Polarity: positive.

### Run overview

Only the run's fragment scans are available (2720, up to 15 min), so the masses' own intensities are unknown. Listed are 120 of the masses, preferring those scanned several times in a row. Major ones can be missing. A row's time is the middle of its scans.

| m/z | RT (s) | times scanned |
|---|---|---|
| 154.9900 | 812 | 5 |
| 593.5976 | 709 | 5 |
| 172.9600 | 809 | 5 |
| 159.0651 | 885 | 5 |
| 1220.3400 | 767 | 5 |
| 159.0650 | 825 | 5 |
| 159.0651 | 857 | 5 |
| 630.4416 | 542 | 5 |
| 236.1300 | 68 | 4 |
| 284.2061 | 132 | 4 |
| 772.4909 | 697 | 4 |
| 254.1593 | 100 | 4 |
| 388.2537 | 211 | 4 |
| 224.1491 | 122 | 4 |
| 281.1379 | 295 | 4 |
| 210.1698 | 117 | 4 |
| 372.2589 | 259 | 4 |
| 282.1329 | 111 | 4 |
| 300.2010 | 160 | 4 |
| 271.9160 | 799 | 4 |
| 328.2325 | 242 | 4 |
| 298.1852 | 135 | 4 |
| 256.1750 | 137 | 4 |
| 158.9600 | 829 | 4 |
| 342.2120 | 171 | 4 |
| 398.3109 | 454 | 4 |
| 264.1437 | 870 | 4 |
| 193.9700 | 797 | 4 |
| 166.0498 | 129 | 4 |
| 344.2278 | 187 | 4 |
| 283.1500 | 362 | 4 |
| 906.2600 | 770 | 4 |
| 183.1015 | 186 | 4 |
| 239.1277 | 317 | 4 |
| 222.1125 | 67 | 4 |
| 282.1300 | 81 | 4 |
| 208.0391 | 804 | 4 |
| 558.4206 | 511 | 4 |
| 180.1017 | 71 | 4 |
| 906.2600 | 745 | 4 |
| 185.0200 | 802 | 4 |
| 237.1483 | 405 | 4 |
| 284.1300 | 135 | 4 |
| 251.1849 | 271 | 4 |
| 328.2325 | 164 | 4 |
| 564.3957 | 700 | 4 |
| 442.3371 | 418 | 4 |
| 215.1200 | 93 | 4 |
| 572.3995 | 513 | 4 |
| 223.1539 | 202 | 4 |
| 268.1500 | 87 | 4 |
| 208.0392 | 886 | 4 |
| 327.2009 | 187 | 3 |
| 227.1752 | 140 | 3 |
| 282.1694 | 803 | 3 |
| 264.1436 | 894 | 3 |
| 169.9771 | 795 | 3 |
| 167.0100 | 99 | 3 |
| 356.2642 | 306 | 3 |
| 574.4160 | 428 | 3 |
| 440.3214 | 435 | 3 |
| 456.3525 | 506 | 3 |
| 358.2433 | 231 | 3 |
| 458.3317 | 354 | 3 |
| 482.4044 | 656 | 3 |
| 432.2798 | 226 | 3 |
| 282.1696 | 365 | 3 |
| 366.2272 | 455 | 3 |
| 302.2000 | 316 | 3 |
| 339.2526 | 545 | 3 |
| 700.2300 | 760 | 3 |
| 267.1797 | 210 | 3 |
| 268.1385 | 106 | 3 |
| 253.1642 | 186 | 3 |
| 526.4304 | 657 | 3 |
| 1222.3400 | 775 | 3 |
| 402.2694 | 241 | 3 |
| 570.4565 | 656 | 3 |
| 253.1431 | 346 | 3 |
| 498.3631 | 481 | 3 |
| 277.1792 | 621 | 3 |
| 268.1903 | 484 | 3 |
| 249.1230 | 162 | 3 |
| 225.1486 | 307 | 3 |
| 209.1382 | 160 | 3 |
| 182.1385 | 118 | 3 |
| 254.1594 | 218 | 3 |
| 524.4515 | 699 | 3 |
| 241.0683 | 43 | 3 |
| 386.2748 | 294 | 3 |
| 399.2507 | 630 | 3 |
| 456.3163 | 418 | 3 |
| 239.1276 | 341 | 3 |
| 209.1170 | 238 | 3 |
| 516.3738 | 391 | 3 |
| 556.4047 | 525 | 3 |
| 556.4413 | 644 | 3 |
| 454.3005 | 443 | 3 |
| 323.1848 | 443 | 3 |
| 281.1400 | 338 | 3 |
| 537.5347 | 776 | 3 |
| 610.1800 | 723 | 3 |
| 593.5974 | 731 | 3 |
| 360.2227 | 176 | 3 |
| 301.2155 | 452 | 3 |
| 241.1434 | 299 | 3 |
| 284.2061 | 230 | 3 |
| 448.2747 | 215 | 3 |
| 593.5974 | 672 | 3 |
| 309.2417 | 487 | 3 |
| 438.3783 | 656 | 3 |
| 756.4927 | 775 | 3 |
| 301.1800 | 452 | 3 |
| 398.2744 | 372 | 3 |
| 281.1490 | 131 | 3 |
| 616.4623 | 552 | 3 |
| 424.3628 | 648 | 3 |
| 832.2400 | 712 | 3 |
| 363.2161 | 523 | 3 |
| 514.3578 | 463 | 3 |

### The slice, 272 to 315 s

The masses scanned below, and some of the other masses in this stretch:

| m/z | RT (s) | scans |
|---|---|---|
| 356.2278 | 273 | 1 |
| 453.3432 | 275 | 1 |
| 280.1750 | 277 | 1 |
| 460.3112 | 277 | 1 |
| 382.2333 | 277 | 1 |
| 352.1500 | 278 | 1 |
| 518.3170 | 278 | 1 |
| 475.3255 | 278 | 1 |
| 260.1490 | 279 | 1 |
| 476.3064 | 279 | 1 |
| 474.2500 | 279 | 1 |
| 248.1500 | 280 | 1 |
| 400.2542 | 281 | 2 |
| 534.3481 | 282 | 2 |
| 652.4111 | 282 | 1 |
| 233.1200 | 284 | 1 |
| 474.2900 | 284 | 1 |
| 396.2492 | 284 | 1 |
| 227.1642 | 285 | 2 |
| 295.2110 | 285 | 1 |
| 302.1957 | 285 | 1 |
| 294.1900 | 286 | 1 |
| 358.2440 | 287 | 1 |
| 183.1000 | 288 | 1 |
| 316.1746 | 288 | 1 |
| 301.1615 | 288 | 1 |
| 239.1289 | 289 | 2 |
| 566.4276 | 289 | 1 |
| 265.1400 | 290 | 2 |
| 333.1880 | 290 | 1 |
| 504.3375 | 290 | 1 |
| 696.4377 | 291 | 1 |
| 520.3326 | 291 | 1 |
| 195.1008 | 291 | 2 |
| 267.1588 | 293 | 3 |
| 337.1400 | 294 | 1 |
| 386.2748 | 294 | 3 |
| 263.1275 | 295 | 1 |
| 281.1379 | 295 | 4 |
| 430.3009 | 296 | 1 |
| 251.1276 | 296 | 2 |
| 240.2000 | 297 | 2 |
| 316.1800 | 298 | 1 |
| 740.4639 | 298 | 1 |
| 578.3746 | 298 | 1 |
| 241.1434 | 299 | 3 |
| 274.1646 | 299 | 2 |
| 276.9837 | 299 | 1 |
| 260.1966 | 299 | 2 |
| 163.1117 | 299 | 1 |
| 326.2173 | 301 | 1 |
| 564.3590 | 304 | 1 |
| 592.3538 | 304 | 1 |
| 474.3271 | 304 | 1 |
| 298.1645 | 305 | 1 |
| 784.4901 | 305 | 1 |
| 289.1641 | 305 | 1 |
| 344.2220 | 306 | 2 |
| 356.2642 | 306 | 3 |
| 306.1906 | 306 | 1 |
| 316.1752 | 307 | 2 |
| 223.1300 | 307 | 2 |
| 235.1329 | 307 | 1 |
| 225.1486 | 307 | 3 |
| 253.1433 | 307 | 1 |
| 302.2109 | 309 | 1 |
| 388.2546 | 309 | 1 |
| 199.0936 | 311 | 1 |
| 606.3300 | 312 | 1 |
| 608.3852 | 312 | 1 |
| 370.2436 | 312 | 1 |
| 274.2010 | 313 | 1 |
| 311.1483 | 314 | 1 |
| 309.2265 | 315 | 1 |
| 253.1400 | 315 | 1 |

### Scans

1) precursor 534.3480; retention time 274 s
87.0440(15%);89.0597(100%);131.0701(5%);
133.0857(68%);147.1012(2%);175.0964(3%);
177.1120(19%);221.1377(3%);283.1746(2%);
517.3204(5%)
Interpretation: Likely formula C23H48O12 ([M+NH4]+, ion C23H52NO12+).
Assigned peaks:
  87.0440 C4H7O2+
  89.0597 C4H9O2+
  131.0701 C6H11O3+
  177.1120 C8H17O4+
  517.3204 C23H49O12+

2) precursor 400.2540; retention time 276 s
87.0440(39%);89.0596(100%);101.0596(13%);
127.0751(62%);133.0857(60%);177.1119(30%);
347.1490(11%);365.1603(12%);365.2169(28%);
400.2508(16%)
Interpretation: Likely formula C17H34O9 ([M+NH4]+, ion C17H38NO9+).
Assigned peaks:
  87.0440 C4H7O2+
  89.0596 C4H9O2+
  101.0596 C5H9O2+
  127.0751 C7H11O2+
  177.1119 C8H17O4+
  365.2169 C17H33O8+
  400.2508 C17H38NO9+ (precursor)

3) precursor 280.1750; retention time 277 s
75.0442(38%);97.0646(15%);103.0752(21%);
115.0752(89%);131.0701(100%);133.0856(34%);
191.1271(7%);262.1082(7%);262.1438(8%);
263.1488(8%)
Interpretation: Likely formula C12H22O6 ([M+NH4]+, ion C12H26NO6+).
Assigned peaks:
  75.0442 C3H7O2+
  97.0646 C6H9O+
  103.0752 C5H11O2+
  115.0752 C6H11O2+
  131.0701 C6H11O3+
  191.1271 C9H19O4+
  263.1488 C12H23O6+

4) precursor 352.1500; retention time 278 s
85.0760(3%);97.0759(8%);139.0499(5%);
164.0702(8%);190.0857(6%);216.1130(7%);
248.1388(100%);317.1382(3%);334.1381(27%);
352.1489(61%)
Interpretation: Likely formula C16H21N3O6 ([M+H]+, ion C16H22N3O6+).
Assigned peaks:
  97.0759 C5H9N2+
  139.0499 C6H7N2O2+
  164.0702 C9H10NO2+
  190.0857 C11H12NO2+
  216.1130 C12H14N3O+
  248.1388 C13H18N3O2+
  334.1381 C16H20N3O5+
  352.1489 C16H22N3O6+ (precursor)

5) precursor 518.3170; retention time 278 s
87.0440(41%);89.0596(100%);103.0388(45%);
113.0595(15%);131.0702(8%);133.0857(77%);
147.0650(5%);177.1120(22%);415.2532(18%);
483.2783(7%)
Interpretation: Likely formula C22H44O12 ([M+NH4]+, ion C22H48NO12+). Likely class: Carboxylic acids and derivatives.
Chance of each structure for C22H44O12 [M+NH4]+:
  CCOC(=O)COCCOCCOCCOCCOCCOCCOCCOCCOCCO (in silico), p=20%
  COC(=O)CCOCCOCCOCCOCCOCCOCCOCCOCCOCCO, p=3%
  something else, p=77%
Assigned peaks:
  87.0440 C4H7O2+
  89.0596 C4H9O2+
  103.0388 C4H7O3+
  113.0595 C6H9O2+
  131.0702 C6H11O3+
  147.0650 C6H11O4+
  177.1120 C8H17O4+
  415.2532 C18H39O10+
  483.2783 C22H43O11+

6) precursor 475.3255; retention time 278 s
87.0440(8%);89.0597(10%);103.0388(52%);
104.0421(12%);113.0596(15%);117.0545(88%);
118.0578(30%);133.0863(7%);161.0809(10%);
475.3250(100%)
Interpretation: Tentative composition C24H44N4NaO4+. This ion alone may not settle the call.
Assigned peaks:
  87.0440 C4H7O2+
  103.0388 C4H7O3+
  113.0596 C6H9O2+
  117.0545 C5H9O3+
  475.3250 C24H44N4NaO4+ (precursor)

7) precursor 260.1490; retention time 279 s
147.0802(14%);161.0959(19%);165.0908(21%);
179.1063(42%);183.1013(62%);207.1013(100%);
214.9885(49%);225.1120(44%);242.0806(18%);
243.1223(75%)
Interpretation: Composition C12H22NO5+; not identified further.
Assigned peaks:
  147.0802 C10H11O+
  161.0959 C11H13O+
  165.0908 C10H13O2+
  179.1063 C11H15O2+
  183.1013 C10H15O3+
  207.1013 C12H15O3+
  225.1120 C12H17O4+
  243.1223 C12H19O5+

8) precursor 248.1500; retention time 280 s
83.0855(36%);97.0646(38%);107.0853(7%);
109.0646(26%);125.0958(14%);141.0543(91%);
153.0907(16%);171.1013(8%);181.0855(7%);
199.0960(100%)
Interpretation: Likely formula C11H18O5 ([M+NH4]+, ion C11H22NO5+).
Assigned peaks:
  83.0855 C6H11+
  97.0646 C6H9O+
  107.0853 C8H11+
  109.0646 C7H9O+
  125.0958 C8H13O+
  153.0907 C9H13O2+
  171.1013 C9H15O3+
  181.0855 C10H13O3+
  199.0960 C10H15O4+

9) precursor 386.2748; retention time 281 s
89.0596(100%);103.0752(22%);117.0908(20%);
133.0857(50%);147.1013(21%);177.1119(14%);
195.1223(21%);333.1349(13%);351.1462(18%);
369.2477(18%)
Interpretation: Likely formula C17H36O8 ([M+NH4]+, ion C17H40NO8+).
Chance of each structure for C17H36O8 [M+NH4]+:
  CC(CO)OCC(C)OCC(C)OCCOCCOCCOCCO (in silico), p=16%
  something else, p=84%
Assigned peaks:
  89.0596 C4H9O2+
  103.0752 C5H11O2+
  117.0908 C6H13O2+
  147.1013 C7H15O3+
  177.1119 C8H17O4+
  195.1223 C8H19O5+
  369.2477 C17H37O8+

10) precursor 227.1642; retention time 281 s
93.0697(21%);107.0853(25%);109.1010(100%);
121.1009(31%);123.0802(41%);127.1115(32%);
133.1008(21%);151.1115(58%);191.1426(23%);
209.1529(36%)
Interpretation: Level 3: related to the [M+H]+ ion of 7-methylidene-10-oxo-4-propan-2-ylundec-5-enoic acid, C=C(C=CC(CCC(=O)O)C(C)C)CCC(C)=O, with -C2H2 (-26.0157 Da). Ion C13H23O3+, neutral C13H22O3. Treat the relationship as a lead only.
Assigned peaks:
  93.0697 C7H9+
  107.0853 C8H11+
  109.1010 C8H13+
  123.0802 C8H11O+
  127.1115 C8H15O+
  151.1115 C10H15O+
  191.1426 C13H19O+
  209.1529 C13H21O2+

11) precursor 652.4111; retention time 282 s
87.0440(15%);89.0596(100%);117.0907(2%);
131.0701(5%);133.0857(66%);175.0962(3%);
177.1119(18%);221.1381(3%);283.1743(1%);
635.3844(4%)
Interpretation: Tentative: HO-PEG14-OH (C28H58O15, [M+NH4]+), C(CO)OCCOCCOCCOCCOCCOCCOCCOCCOCCOCCOCCOCCOCCO, or a close isomer.
Assigned peaks:
  87.0440 C4H7O2+
  89.0596 C4H9O2+
  117.0907 C6H13O2+
  131.0701 C6H11O3+
  175.0962 C8H15O4+
  177.1119 C8H17O4+
  221.1381 C10H21O5+

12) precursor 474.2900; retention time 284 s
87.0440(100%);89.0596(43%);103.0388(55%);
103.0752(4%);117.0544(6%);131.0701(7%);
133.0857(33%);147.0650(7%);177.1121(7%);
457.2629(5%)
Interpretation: Likely formula C20H40O11 ([M+NH4]+, ion C20H44NO11+).
Chance of each structure for C20H40O11 [M+NH4]+:
  CC(=O)OCCOCCOCCOCCOCCOCCOCCOCCOCCO (in silico), p=23%
  something else, p=77%
Assigned peaks:
  87.0440 C4H7O2+
  89.0596 C4H9O2+
  103.0388 C4H7O3+
  117.0544 C5H9O3+
  131.0701 C6H11O3+
  147.0650 C6H11O4+
  177.1121 C8H17O4+
  457.2629 C20H41O11+

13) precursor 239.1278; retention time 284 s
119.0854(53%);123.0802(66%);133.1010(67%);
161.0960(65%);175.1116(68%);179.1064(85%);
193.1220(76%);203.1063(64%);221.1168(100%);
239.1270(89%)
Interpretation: Composition C13H19O4+; not identified further.
Assigned peaks:
  119.0854 C9H11+
  123.0802 C8H11O+
  161.0960 C11H13O+
  175.1116 C12H15O+
  179.1064 C11H15O2+
  193.1220 C12H17O2+
  203.1063 C13H15O2+
  221.1168 C13H17O3+
  239.1270 C13H19O4+ (precursor)

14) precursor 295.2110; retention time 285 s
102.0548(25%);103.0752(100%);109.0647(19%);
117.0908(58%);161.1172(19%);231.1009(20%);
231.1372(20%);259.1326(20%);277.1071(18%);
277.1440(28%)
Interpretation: Likely formula C14H30O6 ([M+H]+, ion C14H31O6+).
Assigned peaks:
  103.0752 C5H11O2+
  109.0647 C7H9O+
  117.0908 C6H13O2+
  161.1172 C8H17O3+

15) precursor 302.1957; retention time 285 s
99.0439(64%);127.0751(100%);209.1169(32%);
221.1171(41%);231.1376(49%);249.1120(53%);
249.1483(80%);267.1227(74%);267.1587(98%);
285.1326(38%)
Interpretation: Likely formula C15H24O5 ([M+NH4]+, ion C15H28NO5+).
Chance of each structure for C15H24O5 [M+NH4]+:
  Dihydroartemisinin, CC1CCC2C(C)C(O)OC3OC4(C)CCC1C32OO4, p=16%
  something else, p=84%
Assigned peaks:
  99.0439 C5H7O2+
  127.0751 C7H11O2+
  209.1169 C12H17O3+
  221.1171 C13H17O3+
  231.1376 C15H19O2+
  249.1483 C15H21O3+
  267.1587 C15H23O4+

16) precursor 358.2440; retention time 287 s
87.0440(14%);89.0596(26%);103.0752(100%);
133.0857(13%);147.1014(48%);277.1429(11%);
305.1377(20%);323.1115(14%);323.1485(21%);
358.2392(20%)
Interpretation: Likely formula C15H32O8 ([M+NH4]+, ion C15H36NO8+).
Chance of each structure for C15H32O8 [M+NH4]+:
  COCCOCCOCCOCCOCCOCCOCCO, p=12%
  COCCOCCOCCOCOCCOCCOCCOC, p=8%
  something else, p=80%
Assigned peaks:
  87.0440 C4H7O2+
  89.0596 C4H9O2+
  103.0752 C5H11O2+
  147.1014 C7H15O3+
  358.2392 C15H36NO8+ (precursor)

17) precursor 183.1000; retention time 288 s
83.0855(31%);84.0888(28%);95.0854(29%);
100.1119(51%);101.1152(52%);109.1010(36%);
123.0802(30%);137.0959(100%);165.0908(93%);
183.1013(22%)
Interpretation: By mass alone: 165.0908 C10H13O2+, 137.0959 C9H13O+, 123.0802 C8H11O+, 109.1010 C8H13+, 95.0854 C7H11+, 83.0855 C6H11+.

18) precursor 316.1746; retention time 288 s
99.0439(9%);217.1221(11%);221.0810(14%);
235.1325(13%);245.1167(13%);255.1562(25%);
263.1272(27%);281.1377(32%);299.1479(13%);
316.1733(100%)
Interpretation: Likely formula C15H22O6 ([M+NH4]+, ion C15H26NO6+).
Assigned peaks:
  99.0439 C5H7O2+
  217.1221 C14H17O2+
  221.0810 C12H13O4+
  235.1325 C14H19O3+
  245.1167 C15H17O3+
  263.1272 C15H19O4+
  281.1377 C15H21O5+
  299.1479 C15H23O6+
  316.1733 C15H26NO6+ (precursor)

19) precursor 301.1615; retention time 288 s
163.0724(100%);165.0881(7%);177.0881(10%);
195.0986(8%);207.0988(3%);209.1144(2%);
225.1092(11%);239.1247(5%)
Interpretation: Likely formula C11H20N6O4 ([M+H]+, ion C11H21N6O4+).
Chance of each structure:
  COCNc1nc(N(CO)COC)nc(N(CO)COC)n1 as [M+H-H2O]+, p=18%
  COCNc1nc(NC(C)=O)nc(N(COC)COC)n1 as [M+H]+, p=7%
  COCN(CO)c1nc(NCO)nc(N(COC)COC)n1 as [M+H-H2O]+, p=6%
  COCNc1nc(N(C)COC)nc(N(C=O)COC)n1 as [M+H]+, p=4%
  something else, p=65%
Assigned peaks:
  163.0724 C6H7N6+
  165.0881 C6H9N6+
  195.0986 C7H11N6O+
  225.1092 C8H13N6O2+
  239.1247 C9H15N6O2+

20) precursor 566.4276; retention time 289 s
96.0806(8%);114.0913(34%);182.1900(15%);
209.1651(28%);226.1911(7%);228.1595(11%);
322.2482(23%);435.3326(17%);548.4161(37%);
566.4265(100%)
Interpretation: Tentatively O=C1CCCCCNC(=O)CCCCCNC(=O)CCCCCNC(=O)CCCCCNC(=O)CCCCCN1 (C30H55N5O5, [M+H]+).
Chance of each structure for C30H55N5O5 [M+H]+:
  O=C1CCCCCNC(=O)CCCCCNC(=O)CCCCCNC(=O)CCCCCNC(=O)CCCCCN1, p=55%
  something else, p=45%
Assigned peaks:
  96.0806 C6H10N+
  114.0913 C6H12NO+
  182.1900 C12H24N+
  209.1651 C12H21N2O+
  226.1911 C12H24N3O+
  228.1595 C12H22NO3+
  322.2482 C18H32N3O2+
  435.3326 C24H43N4O3+
  548.4161 C30H54N5O4+
  566.4265 C30H56N5O5+ (precursor)

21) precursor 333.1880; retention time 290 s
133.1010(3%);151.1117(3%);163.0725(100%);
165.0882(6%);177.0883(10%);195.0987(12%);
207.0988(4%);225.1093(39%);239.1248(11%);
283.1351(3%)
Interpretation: Likely formula C12H24N6O5 ([M+H]+, ion C12H25N6O5+).
Chance of each structure for C12H24N6O5 [M+H]+:
  COCN(COC)c1nc(NCO)nc(N(COC)COC)n1, p=47%
  COCNc1nc(N(CO)COC)nc(N(COC)COC)n1, p=30%
  something else, p=23%
Assigned peaks:
  163.0725 C6H7N6+
  165.0882 C6H9N6+
  177.0883 C7H9N6+
  239.1248 C9H15N6O2+

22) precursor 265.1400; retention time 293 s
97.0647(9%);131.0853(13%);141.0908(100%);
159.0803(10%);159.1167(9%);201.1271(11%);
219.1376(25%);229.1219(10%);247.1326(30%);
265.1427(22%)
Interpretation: By mass alone: 141.0908 C8H13O2+, 97.0647 C6H9O+.

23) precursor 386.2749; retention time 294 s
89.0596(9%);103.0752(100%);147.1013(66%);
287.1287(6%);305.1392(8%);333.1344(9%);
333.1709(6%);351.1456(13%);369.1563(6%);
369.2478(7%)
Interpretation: Likely formula C17H36O8 ([M+NH4]+, ion C17H40NO8+).
Chance of each structure for C17H36O8 [M+NH4]+:
  CCOCCOCCOCCOCCOCCOCCOCCOC, p=9%
  1,3-bis[2-[2-(2-methoxyethoxy)ethoxy]ethoxy]propane, COCCOCCOCCOCCCOCCOCCOCCOC, p=8%
  something else, p=83%
Assigned peaks:
  89.0596 C4H9O2+
  103.0752 C5H11O2+
  147.1013 C7H15O3+
  369.2478 C17H37O8+

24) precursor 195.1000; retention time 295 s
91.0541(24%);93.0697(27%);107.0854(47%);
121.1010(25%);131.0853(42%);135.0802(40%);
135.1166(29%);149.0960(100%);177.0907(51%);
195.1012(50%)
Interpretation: Composition C11H15O3+; not identified further.
Assigned peaks:
  91.0541 C7H7+
  93.0697 C7H9+
  107.0854 C8H11+
  131.0853 C10H11+
  135.0802 C9H11O+
  149.0960 C10H13O+
  177.0907 C11H13O2+
  195.1012 C11H15O3+ (precursor)

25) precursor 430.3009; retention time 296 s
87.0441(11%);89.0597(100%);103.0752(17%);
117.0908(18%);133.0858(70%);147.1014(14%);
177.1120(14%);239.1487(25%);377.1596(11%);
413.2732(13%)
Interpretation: Likely formula C19H40O9 ([M+NH4]+, ion C19H44NO9+).
Assigned peaks:
  87.0441 C4H7O2+
  89.0597 C4H9O2+
  103.0752 C5H11O2+
  117.0908 C6H13O2+
  147.1014 C7H15O3+
  177.1120 C8H17O4+
  239.1487 C10H23O6+
  413.2732 C19H41O9+

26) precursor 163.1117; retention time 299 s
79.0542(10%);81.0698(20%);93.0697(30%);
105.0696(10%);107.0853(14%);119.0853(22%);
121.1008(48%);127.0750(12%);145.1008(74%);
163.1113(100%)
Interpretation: Composition C11H15O+; not identified further.
Assigned peaks:
  79.0542 C6H7+
  81.0698 C6H9+
  93.0697 C7H9+
  105.0696 C8H9+
  107.0853 C8H11+
  119.0853 C9H11+
  163.1113 C11H15O+ (precursor)

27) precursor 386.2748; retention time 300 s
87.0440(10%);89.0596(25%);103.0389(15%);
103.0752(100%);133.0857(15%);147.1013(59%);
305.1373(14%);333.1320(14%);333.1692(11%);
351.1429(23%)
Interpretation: Likely formula C17H36O8 ([M+NH4]+, ion C17H40NO8+).
Chance of each structure for C17H36O8 [M+NH4]+:
  CCOCCOCCOCCOCCOCCOCCOCCOC, p=9%
  1,3-bis[2-[2-(2-methoxyethoxy)ethoxy]ethoxy]propane, COCCOCCOCCOCCCOCCOCCOCCOC, p=8%
  something else, p=83%
Assigned peaks:
  87.0440 C4H7O2+
  89.0596 C4H9O2+
  103.0389 C4H7O3+
  103.0752 C5H11O2+
  147.1013 C7H15O3+

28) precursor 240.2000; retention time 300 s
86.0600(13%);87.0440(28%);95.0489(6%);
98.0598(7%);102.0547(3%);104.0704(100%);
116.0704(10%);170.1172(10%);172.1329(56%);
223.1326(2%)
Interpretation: No annotation.

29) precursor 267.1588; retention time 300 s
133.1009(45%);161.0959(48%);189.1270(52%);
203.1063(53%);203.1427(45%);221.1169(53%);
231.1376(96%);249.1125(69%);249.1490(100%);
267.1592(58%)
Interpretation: Composition C15H23O4+; not identified further.
Chance of each structure:
  CC1=COC2OC3(C)CCC4C(C)CCC1C24OO3 as [M+H]+, p=28%
  Dihydroartemisinin, CC1CCC2C(C)C(O)OC3OC4(C)CCC1C32OO4 as [M+H-H2O]+, p=12%
  CCC12CCC3C(C)CCC4CC(=O)OC(O1)C43O2 as [M+H]+, p=5%
  CC1CC2(O)OOC(C)(C)C2=CC23OC2(C)CCC13 as [M+H]+, p=3%
  something else, p=52%
Assigned peaks:
  161.0959 C11H13O+
  189.1270 C13H17O+
  203.1063 C13H15O2+
  203.1427 C14H19O+
  221.1169 C13H17O3+
  231.1376 C15H19O2+
  267.1592 C15H23O4+ (precursor)

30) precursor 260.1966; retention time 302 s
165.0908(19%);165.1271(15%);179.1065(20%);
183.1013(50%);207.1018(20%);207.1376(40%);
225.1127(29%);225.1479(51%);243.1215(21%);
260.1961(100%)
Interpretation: By mass alone: 165.1271 C11H17O+.

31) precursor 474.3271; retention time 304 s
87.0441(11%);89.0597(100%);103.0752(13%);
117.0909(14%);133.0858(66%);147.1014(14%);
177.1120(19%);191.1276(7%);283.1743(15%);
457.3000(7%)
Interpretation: Likely formula C21H44O10 ([M+NH4]+, ion C21H48NO10+). Likely class: Organooxygen compounds.
Chance of each structure for C21H44O10 [M+NH4]+:
  CC(CO)OCC(C)OCC(C)OCCOCCOCCOCCOCCOCCO (in silico), p=15%
  CC(O)COC(C)COC(C)COCCOCCOCCOCCOCCOCCO (in silico), p=4%
  something else, p=81%
Assigned peaks:
  87.0441 C4H7O2+
  89.0597 C4H9O2+
  103.0752 C5H11O2+
  117.0909 C6H13O2+
  147.1014 C7H15O3+
  177.1120 C8H17O4+
  191.1276 C9H19O4+
  283.1743 C12H27O7+
  457.3000 C21H45O10+

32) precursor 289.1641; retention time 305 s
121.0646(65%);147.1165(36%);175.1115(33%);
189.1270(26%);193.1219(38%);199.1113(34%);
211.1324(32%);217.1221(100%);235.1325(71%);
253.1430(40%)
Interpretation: Likely formula C14H24O6 ([M+H]+, ion C14H25O6+).
Chance of each structure for C14H24O6 [M+H]+:
  3,10-dihydroxy-4,9-dimethyldodec-6-enedioic acid, CC(CC=CCC(C)C(O)CC(=O)O)C(O)CC(=O)O, p=30%
  something else, p=70%
Assigned peaks:
  121.0646 C8H9O+
  147.1165 C11H15+
  175.1115 C12H15O+
  189.1270 C13H17O+
  193.1219 C12H17O2+
  199.1113 C14H15O+
  211.1324 C12H19O3+
  217.1221 C14H17O2+
  235.1325 C14H19O3+
  253.1430 C14H21O4+

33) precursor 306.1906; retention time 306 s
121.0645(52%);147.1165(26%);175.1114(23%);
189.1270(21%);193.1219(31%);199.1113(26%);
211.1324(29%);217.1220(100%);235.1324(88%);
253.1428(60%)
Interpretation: Appears at about the same time as scan 32, and together they fit one molecule, C14H24O6, as [M+H]+ there and [M+NH4]+ here. So this ion is probably C14H28NO6+.
Chance of each structure for C14H24O6 [M+NH4]+:
  3,10-dihydroxy-4,9-dimethyldodec-6-enedioic acid, CC(CC=CCC(C)C(O)CC(=O)O)C(O)CC(=O)O, p=29%
  something else, p=71%
Assigned peaks:
  121.0645 C8H9O+
  147.1165 C11H15+
  175.1114 C12H15O+
  189.1270 C13H17O+
  193.1219 C12H17O2+
  211.1324 C12H19O3+
  217.1220 C14H17O2+
  235.1324 C14H19O3+
  253.1428 C14H21O4+

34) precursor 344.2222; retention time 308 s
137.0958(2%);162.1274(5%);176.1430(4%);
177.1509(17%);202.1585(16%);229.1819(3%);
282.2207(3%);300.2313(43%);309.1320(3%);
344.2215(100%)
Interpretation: Likely formula C21H29NO3 ([M+H]+, ion C21H30NO3+). Likely class: Pyridines and derivatives.
Assigned peaks:
  137.0958 C9H13O+
  162.1274 C11H16N+
  176.1430 C12H18N+
  177.1509 C12H19N+•
  202.1585 C14H20N+
  282.2207 C20H28N+
  300.2313 C20H30NO+
  344.2215 C21H30NO3+ (precursor)

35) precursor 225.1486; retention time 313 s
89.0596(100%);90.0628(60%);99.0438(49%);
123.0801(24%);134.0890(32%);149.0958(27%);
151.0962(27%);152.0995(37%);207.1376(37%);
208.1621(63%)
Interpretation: Likely formula C13H20O3 ([M+H]+, ion C13H21O3+). This scan alone may not settle the call.
Assigned peaks:
  99.0438 C5H7O2+
  123.0801 C8H11O+
  149.0958 C10H13O+
  207.1376 C13H19O2+

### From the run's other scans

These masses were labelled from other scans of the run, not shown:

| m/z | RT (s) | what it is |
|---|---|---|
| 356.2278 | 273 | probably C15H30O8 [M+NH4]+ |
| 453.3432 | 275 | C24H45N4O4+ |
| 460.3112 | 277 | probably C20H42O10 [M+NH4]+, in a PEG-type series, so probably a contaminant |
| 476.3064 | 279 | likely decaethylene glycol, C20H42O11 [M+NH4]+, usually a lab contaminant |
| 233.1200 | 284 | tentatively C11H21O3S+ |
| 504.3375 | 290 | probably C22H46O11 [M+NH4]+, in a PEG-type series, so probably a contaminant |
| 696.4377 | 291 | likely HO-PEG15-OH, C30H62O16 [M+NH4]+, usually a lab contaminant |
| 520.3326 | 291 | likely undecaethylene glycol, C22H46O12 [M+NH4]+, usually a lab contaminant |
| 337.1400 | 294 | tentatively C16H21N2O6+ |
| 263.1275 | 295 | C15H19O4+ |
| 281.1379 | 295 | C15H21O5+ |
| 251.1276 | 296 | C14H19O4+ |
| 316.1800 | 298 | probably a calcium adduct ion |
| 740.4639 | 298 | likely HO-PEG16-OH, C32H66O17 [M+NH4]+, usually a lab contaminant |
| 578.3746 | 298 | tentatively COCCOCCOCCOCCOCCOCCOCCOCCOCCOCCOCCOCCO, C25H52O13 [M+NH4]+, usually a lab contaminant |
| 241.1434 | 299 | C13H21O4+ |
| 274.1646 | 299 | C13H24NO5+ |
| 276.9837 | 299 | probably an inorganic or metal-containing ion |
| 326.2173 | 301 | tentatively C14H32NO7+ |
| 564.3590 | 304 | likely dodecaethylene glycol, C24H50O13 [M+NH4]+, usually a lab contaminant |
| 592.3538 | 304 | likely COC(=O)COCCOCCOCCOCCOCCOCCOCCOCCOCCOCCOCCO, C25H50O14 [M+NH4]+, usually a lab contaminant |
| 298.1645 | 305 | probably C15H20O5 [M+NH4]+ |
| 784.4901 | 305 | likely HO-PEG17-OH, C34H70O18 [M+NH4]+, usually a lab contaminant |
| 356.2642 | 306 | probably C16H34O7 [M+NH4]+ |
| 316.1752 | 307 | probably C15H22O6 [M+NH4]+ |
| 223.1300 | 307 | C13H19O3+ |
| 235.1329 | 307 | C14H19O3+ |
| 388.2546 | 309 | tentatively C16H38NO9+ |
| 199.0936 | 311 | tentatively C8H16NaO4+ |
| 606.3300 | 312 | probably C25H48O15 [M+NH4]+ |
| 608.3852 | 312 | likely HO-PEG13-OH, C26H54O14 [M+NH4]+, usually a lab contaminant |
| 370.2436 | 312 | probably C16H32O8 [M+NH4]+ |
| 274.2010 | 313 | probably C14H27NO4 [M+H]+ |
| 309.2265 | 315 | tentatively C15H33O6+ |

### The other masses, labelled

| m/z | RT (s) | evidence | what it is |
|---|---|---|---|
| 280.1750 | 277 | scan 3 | probably C12H22O6 [M+NH4]+ |
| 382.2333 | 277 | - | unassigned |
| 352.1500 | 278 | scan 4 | probably C16H21N3O6 [M+H]+ |
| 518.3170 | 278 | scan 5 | probably C22H44O12 [M+NH4]+, in a PEG-type series, so probably a contaminant |
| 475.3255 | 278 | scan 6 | tentatively C24H44N4NaO4+ |
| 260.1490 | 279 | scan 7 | C12H22NO5+ |
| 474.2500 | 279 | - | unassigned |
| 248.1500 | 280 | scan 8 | probably C11H18O5 [M+NH4]+ |
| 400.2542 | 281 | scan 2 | probably C17H34O9 [M+NH4]+ |
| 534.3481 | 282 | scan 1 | probably C23H48O12 [M+NH4]+, in a PEG-type series, so probably a contaminant |
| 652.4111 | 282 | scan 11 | tentatively HO-PEG14-OH or an isomer, C28H58O15 [M+NH4]+, usually a lab contaminant |
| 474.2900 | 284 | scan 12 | probably C20H40O11 [M+NH4]+, in a PEG-type series, so probably a contaminant |
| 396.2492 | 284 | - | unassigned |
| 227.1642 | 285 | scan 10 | probably C13H22O3 [M+H]+ |
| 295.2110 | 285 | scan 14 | probably C14H30O6 [M+H]+ |
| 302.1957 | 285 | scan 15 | probably C15H24O5 [M+NH4]+ |
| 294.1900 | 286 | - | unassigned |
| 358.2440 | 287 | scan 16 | probably C15H32O8 [M+NH4]+ |
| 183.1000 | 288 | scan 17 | unassigned |
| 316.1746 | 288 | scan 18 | probably C15H22O6 [M+NH4]+ |
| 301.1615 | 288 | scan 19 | probably C11H20N6O4 [M+H]+ |
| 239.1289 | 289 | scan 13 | C13H19O4+ |
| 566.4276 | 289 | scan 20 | tentatively O=C1CCCCCNC(=O)CCCCCNC(=O)CCCCCNC(=O)CCCCCNC(=O)CCCCCN1, C30H55N5O5 [M+H]+, usually a lab contaminant |
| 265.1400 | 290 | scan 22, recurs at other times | unassigned (perhaps background, or a peak's tail) |
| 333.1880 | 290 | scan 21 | probably C12H24N6O5 [M+H]+ |
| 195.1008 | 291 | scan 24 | C11H15O3+ |
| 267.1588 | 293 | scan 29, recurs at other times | C15H23O4+ (perhaps background, or a peak's tail) |
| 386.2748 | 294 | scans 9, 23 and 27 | probably C17H36O8 [M+NH4]+, in a PEG-type series, so probably a contaminant |
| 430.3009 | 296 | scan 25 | probably C19H40O9 [M+NH4]+, in a PEG-type series, so probably a contaminant |
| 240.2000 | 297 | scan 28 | unassigned |
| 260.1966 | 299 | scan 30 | unassigned |
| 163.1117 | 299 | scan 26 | C11H15O+ |
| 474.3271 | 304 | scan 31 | probably C21H44O10 [M+NH4]+, in a PEG-type series, so probably a contaminant |
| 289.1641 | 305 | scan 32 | probably C14H24O6 [M+H]+ |
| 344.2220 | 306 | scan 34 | probably C21H29NO3 [M+H]+ |
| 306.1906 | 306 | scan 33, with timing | probably [M+NH4]+ of the molecule that gives 289.1641 (C14H24O6) |
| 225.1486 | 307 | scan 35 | probably C13H20O3 [M+H]+ |
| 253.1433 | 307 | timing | probably [M+H-2H2O]+ of the molecule that gives 289.1641 (C14H24O6) |
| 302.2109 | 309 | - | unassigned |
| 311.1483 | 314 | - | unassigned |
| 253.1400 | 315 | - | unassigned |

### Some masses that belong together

- At 305 s, 3 masses probably come from one molecule, C14H24O6: 289.1641 [M+H]+, 306.1906 [M+NH4]+ and 253.1433 [M+H-2H2O]+.